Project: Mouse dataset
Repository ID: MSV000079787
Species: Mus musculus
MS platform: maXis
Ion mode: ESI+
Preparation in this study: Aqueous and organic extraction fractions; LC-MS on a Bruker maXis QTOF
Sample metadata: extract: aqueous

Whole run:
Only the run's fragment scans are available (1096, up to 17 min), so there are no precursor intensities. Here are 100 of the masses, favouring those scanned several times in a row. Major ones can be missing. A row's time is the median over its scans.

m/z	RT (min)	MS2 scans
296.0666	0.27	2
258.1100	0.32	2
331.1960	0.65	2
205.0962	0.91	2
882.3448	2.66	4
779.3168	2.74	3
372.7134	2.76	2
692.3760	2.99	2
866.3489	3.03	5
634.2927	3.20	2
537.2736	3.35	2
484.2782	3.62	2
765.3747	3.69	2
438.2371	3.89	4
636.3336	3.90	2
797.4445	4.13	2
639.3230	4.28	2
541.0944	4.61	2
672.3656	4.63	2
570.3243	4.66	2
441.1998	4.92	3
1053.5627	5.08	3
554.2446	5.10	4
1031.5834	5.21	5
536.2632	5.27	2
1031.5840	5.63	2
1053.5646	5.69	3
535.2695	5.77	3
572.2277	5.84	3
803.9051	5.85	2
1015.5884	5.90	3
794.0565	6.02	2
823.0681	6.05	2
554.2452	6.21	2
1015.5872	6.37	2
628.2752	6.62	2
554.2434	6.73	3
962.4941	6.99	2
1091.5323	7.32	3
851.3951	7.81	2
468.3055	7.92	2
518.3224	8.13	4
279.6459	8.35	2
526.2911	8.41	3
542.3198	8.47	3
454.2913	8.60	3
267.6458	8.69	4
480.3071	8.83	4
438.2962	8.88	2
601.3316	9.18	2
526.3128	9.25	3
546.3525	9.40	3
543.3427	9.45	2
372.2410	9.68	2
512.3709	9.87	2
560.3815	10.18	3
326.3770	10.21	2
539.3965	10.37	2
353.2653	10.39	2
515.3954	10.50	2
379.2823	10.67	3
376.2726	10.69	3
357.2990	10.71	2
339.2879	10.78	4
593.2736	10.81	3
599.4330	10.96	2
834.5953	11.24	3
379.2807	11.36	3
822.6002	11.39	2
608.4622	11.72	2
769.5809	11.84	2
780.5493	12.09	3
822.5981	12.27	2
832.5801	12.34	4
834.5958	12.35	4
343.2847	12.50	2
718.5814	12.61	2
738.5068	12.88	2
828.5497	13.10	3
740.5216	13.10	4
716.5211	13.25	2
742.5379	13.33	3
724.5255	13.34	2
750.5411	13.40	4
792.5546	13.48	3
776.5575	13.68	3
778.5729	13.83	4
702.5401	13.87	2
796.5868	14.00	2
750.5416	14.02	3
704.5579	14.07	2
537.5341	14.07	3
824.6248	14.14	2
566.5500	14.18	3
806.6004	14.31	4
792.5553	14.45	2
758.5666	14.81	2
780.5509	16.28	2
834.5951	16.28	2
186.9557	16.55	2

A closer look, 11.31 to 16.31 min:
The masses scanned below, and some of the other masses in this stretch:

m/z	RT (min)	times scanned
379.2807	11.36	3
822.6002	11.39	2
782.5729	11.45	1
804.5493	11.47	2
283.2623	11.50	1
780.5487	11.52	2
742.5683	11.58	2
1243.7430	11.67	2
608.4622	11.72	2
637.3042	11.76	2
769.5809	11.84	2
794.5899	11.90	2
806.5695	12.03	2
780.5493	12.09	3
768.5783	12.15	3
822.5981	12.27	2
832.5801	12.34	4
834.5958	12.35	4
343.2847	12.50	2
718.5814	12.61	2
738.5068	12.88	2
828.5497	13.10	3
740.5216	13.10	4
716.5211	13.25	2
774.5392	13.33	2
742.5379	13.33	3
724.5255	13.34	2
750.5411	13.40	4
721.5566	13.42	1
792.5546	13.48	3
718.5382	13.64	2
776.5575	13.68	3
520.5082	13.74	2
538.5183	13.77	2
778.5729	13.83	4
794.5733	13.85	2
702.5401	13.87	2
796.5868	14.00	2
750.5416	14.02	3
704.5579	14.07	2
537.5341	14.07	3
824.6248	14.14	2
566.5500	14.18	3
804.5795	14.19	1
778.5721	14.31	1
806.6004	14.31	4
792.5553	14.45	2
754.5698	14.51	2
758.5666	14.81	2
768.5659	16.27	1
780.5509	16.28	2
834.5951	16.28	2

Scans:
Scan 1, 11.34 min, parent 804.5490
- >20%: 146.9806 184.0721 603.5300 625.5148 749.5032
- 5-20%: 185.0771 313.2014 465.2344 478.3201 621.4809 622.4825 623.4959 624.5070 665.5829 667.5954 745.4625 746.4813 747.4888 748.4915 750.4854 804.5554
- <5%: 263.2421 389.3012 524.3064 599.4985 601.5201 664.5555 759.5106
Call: Best ion formula, uncertain: C44H80NNaO8P+. Confidence 0.51. Likely class: Glycerophospholipids.
Assigned peaks:
  804.5554 C44H80NNaO8P+ precursor
  747.4888 C41H73NaO8P+ loss of C3H7N
  667.5954 C43H80NaO3+
  665.5829 C43H78NaO3+
  524.3064 C26H48NNaO6P+
  465.2344 C23H39NaO6P+
  146.9806 C2H5NaO4P+

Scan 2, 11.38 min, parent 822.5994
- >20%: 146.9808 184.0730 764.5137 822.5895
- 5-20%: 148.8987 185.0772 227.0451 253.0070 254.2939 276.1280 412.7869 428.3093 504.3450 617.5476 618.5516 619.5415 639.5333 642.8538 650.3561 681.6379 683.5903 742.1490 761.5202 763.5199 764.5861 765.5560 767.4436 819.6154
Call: Best ion formula, uncertain: C47H85NO8P+.
Assigned peaks:
  822.5895 C47H85NO8P+ precursor
  764.5137 C43H75NO8P+ loss of C4H10
  763.5199 C44H76O8P+ loss of C3H9N
  618.5516 C36H77NO4P+
  617.5476 C40H73O4+
  504.3450 C26H51NO6P+
  428.3093 C20H47NO6P+
  227.0451 C10H12O4P+
  184.0730 C5H15NO4P+

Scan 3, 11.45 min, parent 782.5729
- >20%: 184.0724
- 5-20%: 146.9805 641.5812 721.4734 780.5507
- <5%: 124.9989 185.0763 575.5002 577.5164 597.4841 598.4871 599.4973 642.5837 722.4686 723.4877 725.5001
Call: Best ion formula, uncertain: C44H81NO8P+. Confidence 0.70. Likely class: Glycerophospholipids.
Assigned peaks:
  641.5812 C43H77O3+
  599.4973 C39H67O4+
  184.0724 C5H15NO4P+

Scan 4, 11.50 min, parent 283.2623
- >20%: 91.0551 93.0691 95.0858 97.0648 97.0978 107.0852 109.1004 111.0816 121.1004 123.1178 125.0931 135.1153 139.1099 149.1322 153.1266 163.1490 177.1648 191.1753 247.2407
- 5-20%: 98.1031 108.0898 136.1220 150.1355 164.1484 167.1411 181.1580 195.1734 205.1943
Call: Ion C18H35O2+, likely [M+H]+ of C18H34O2; structure open. Confidence 0.91.
Assigned peaks:
  247.2407 C18H31+ loss of 2 H2O
  205.1943 C15H25+
  195.1734 C13H23O+ loss of C5H12O
  181.1580 C12H21O+
  167.1411 C11H19O+
  153.1266 C10H17O+
  149.1322 C11H17+
  135.1153 C10H15+
  121.1004 C9H13+
  109.1004 C8H13+
  107.0852 C8H11+
  97.0648 C6H9O+
  95.0858 C7H11+
  93.0691 C7H9+

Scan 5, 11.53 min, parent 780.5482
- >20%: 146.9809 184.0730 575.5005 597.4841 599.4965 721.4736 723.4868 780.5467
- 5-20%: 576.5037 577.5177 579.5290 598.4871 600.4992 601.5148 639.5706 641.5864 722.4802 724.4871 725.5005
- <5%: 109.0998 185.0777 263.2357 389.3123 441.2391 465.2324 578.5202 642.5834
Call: Tentatively the lipid PC 34:2 (C42H80NO8P, [M+Na]+). Confidence 0.66.
Assigned peaks:
  780.5467 C42H80NNaO8P+ precursor
  725.5005 C39H75NaO8P+ loss of C3H5N
  723.4868 C39H73NaO8P+ loss of C3H7N
  722.4802 C39H72NaO8P+•
  721.4736 C39H71NaO8P+ loss of C3H9N
  441.2391 C23H38O6P+
  146.9809 C2H5NaO4P+

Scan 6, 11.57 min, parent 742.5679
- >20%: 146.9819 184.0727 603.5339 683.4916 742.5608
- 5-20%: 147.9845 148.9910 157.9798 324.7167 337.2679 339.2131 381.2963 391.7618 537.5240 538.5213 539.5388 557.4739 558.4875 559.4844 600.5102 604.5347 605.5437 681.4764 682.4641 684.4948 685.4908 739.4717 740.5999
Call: Tentatively the lipid PC O-34:3 (C42H80NO7P, [M+H]+). Confidence 0.66.
Assigned peaks:
  605.5437 C39H73O4+
  603.5339 C39H71O4+
  600.5102 C35H71NO4P+
  558.4875 C36H64NO3+
  539.5388 C35H71O3+
  381.2963 C23H41O4+
  184.0727 C5H15NO4P+

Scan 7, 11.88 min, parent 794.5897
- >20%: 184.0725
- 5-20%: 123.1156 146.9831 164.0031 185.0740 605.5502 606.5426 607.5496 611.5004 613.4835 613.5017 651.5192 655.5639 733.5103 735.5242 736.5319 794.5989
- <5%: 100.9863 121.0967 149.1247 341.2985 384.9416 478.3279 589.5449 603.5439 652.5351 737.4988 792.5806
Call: Tentatively the lipid PC 34:0;O2 (C42H84NO10P, [M+H]+). Confidence 0.68.
Assigned peaks:
  651.5192 C39H71O7+
  613.5017 C36H69O7+
  613.4835 C39H65O5+
  606.5426 C38H72NO4+
  605.5502 C39H73O4+
  603.5439 C36H76O4P+
  184.0725 C5H15NO4P+
  146.9831 C4H4O4P+
  123.1156 C9H15+
  100.9863 C3HO4+

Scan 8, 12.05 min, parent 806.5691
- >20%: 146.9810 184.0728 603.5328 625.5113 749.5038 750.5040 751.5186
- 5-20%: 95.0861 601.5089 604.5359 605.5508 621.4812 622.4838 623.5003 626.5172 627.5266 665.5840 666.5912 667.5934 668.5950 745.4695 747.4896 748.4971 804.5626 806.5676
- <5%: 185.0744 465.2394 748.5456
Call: Best ion formula, uncertain: C46H81NO8P+. Confidence 0.61.
Assigned peaks:
  751.5186 C43H76O8P+ loss of C3H5N
  750.5040 C42H73NO8P+ loss of C4H8
  749.5038 C43H74O8P+ loss of C3H7N
  747.4896 C43H72O8P+ loss of C3H9N
  668.5950 C44H78NO3+
  665.5840 C45H77O3+
  603.5328 C39H71O4+
  465.2394 C25H38O6P+
  184.0728 C5H15NO4P+
  95.0861 C7H11+

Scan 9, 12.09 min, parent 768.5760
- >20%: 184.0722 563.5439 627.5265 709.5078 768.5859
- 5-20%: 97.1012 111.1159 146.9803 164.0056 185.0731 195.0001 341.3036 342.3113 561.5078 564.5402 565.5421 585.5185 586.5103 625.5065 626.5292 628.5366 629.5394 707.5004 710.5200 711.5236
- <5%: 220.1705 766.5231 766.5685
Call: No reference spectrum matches. No confident formula. By mass alone: 111.1159 C8H15+, 97.1012 C7H13+.

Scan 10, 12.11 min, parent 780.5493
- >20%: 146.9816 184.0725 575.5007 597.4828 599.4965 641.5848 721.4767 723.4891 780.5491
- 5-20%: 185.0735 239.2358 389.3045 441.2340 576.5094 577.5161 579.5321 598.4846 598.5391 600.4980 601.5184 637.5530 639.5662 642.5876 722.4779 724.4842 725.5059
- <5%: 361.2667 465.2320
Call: Best ion formula, uncertain: C42H80NNaO8P+. Confidence 0.62. Likely class: Glycerophospholipids.
Assigned peaks:
  780.5491 C42H80NNaO8P+ precursor
  724.4842 C38H72NNaO8P+ loss of C4H8
  723.4891 C39H73NaO8P+ loss of C3H7N
  721.4767 C39H71NaO8P+ loss of C3H9N
  639.5662 C41H76NaO3+
  601.5184 C39H69O4+
  441.2340 C21H39NaO6P+
  389.3045 C25H41O3+
  239.2358 C16H31O+
  146.9816 C2H5NaO4P+

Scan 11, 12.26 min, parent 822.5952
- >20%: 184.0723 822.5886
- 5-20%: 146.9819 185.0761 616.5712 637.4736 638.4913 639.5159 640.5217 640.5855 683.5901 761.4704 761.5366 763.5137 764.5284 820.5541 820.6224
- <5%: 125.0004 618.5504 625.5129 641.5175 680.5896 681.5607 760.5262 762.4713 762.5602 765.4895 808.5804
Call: Ion C47H85NO8P+, likely [M+H]+ of C47H84NO8P; structure open. Confidence 0.84. Likely class: Glycerophospholipids.
Assigned peaks:
  822.5886 C47H85NO8P+ precursor
  808.5804 C46H83NO8P+ loss of CH2
  640.5855 C39H78NO5+
  638.4913 C37H69NO5P+
  637.4736 C34H70O8P+
  184.0723 C5H15NO4P+

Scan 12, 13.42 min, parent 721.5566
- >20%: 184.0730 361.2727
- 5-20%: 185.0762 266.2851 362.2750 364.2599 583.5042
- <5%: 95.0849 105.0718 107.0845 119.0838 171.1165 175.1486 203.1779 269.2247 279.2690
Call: Best ion formula, uncertain: C39H79NO8P+. What was isolated is the M+1 isotope of that ion. Confidence 0.52.

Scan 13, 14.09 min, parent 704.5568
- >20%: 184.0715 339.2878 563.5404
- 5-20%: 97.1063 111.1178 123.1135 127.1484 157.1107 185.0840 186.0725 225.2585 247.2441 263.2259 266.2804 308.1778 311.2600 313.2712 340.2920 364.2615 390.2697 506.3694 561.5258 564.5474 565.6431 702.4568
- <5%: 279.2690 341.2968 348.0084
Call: Best ion formula, uncertain: C39H79NO7P+. Confidence 0.76. Likely class: Glycerophospholipids.
Assigned peaks:
  563.5404 C37H71O3+
  339.2878 C21H39O3+
  313.2712 C19H37O3+
  184.0715 C5H15NO4P+
  127.1484 C9H19+

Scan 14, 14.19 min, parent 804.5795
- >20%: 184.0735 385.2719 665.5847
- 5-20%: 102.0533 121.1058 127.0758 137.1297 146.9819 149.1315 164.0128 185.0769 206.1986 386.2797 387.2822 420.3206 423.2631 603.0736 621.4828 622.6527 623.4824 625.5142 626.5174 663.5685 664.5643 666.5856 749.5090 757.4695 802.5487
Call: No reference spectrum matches. No confident formula. By mass alone: 149.1315 C11H17+, 127.0758 C7H11O2+.

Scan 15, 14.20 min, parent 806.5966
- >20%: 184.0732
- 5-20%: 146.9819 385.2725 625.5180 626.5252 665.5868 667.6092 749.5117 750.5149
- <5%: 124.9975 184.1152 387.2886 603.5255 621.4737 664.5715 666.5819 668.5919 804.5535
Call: Best ion formula, uncertain: C47H83NO7P+. What was isolated is the M+2 isotope of that ion. Confidence 0.61.

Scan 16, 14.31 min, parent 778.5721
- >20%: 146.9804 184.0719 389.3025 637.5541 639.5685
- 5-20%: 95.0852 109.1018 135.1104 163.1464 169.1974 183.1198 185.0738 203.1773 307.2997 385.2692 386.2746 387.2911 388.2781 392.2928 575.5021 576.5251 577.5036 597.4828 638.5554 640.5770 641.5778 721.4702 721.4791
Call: Best ion formula, uncertain: C45H81NO7P+. Confidence 0.81. Likely class: Glycerophospholipids.
Assigned peaks:
  639.5685 C43H75O3+
  637.5541 C43H73O3+
  575.5021 C37H67O4+
  389.3025 C25H41O3+
  387.2911 C28H37N+•
  307.2997 C21H39O+
  203.1773 C15H23+
  184.0719 C5H15NO4P+
  163.1464 C12H19+
  109.1018 C8H13+
  95.0852 C7H11+

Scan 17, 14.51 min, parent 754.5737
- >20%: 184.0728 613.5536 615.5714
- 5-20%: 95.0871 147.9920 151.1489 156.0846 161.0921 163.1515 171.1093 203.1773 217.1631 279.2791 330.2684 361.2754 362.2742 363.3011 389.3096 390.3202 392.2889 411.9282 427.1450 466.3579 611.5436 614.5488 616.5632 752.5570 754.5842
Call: Best ion formula, uncertain: C43H81NO7P+. Confidence 0.61. Likely class: Glycerophospholipids.
Assigned peaks:
  616.5632 C40H74NO3+
  615.5714 C41H75O3+
  614.5488 C40H72NO3+
  613.5536 C41H73O3+
  466.3579 C28H51O3P+•
  392.2889 C20H43NO4P+
  361.2754 C26H35N+•
  203.1773 C15H23+
  184.0728 C5H15NO4P+

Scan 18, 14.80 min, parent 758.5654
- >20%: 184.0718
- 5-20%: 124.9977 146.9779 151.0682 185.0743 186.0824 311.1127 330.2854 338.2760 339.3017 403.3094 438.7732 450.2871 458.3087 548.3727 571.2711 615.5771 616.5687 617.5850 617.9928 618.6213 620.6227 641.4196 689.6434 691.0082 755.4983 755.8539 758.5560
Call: Ion C42H81NO8P+, likely [M+H]+ of C42H80NO8P; structure open. Confidence 0.79. Likely class: Glycerophospholipids.
Assigned peaks:
  617.5850 C41H77O3+
  339.3017 C25H39+
  184.0718 C5H15NO4P+

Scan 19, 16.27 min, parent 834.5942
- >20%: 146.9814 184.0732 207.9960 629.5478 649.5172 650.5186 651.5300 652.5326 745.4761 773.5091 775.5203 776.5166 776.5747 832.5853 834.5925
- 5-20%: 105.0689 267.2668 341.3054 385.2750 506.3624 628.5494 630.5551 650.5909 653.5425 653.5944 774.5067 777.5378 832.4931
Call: Likely the lipid PC 40:6 (C48H84NO8P, [M+H]+). A better scan would help confirm this. Confidence 0.74.
Assigned peaks:
  834.5925 C48H85NO8P+ precursor
  777.5378 C45H78O8P+ loss of C3H7N
  776.5166 C44H75NO8P+ loss of C4H10
  775.5203 C45H76O8P+ loss of C3H9N
  629.5478 C41H73O4+
  385.2750 C28H35N+•
  267.2668 C18H35O+
  184.0732 C5H15NO4P+
  105.0689 C8H9+

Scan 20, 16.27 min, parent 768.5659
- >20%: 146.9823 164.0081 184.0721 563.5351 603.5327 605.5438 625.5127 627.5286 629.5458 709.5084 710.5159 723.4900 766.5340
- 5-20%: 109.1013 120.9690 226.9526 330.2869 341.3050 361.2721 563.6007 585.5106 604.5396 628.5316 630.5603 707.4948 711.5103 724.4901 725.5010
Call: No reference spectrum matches. No confident formula. By mass alone: 109.1013 C8H13+.

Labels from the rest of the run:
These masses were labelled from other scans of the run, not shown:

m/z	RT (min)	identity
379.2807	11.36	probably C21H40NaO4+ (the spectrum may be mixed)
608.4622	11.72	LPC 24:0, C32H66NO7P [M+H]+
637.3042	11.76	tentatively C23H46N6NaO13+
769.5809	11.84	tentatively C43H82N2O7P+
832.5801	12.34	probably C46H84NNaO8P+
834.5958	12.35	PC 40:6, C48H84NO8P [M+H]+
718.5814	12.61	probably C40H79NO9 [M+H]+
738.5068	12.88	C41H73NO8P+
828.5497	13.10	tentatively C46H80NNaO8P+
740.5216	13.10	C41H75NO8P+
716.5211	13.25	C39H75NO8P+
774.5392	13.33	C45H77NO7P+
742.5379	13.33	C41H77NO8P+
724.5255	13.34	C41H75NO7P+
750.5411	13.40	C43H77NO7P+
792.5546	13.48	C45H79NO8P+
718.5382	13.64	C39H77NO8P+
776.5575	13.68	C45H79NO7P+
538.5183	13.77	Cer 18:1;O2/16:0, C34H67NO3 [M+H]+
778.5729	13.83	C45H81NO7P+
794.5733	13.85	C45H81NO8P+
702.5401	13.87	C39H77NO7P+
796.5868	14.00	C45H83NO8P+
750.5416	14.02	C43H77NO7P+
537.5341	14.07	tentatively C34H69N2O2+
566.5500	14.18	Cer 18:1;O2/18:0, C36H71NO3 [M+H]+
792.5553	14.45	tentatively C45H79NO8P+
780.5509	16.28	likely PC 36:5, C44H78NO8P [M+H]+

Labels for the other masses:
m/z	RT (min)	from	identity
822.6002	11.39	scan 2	tentatively C47H85NO8P+
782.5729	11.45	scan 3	tentatively C44H81NO8P+
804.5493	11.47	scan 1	tentatively C44H80NNaO8P+
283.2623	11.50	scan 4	probably C18H34O2 [M+H]+
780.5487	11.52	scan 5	tentatively PC 34:2, C42H80NO8P [M+Na]+
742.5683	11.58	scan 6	tentatively PC O-34:3, C42H80NO7P [M+H]+
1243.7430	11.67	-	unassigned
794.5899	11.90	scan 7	tentatively PC 34:0;O2, C42H84NO10P [M+H]+
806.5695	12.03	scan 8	tentatively C46H81NO8P+
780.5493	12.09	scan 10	tentatively C42H80NNaO8P+
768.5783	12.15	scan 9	unassigned
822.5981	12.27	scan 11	probably C47H84NO8P [M+H]+
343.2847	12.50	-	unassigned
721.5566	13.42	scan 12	perhaps an isotope peak of C39H79NO8P+
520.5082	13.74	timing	probably [M+H-H2O]+ of the molecule that gives 538.5183 (Cer 18:1;O2/16:0)
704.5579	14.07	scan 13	tentatively C39H79NO7P+
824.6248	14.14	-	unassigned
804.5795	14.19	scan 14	unassigned
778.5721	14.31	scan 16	tentatively C45H81NO7P+
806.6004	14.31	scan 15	perhaps an isotope peak of C47H83NO7P+
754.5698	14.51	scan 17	tentatively C43H81NO7P+
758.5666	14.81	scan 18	probably C42H80NO8P [M+H]+
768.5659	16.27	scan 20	unassigned
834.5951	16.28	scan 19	likely PC 40:6, C48H84NO8P [M+H]+

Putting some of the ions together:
- At 13.77 min, 2 masses probably come from one molecule, Cer 18:1;O2/16:0 (C34H67NO3): 538.5183 [M+H]+ and 520.5082 [M+H-H2O]+.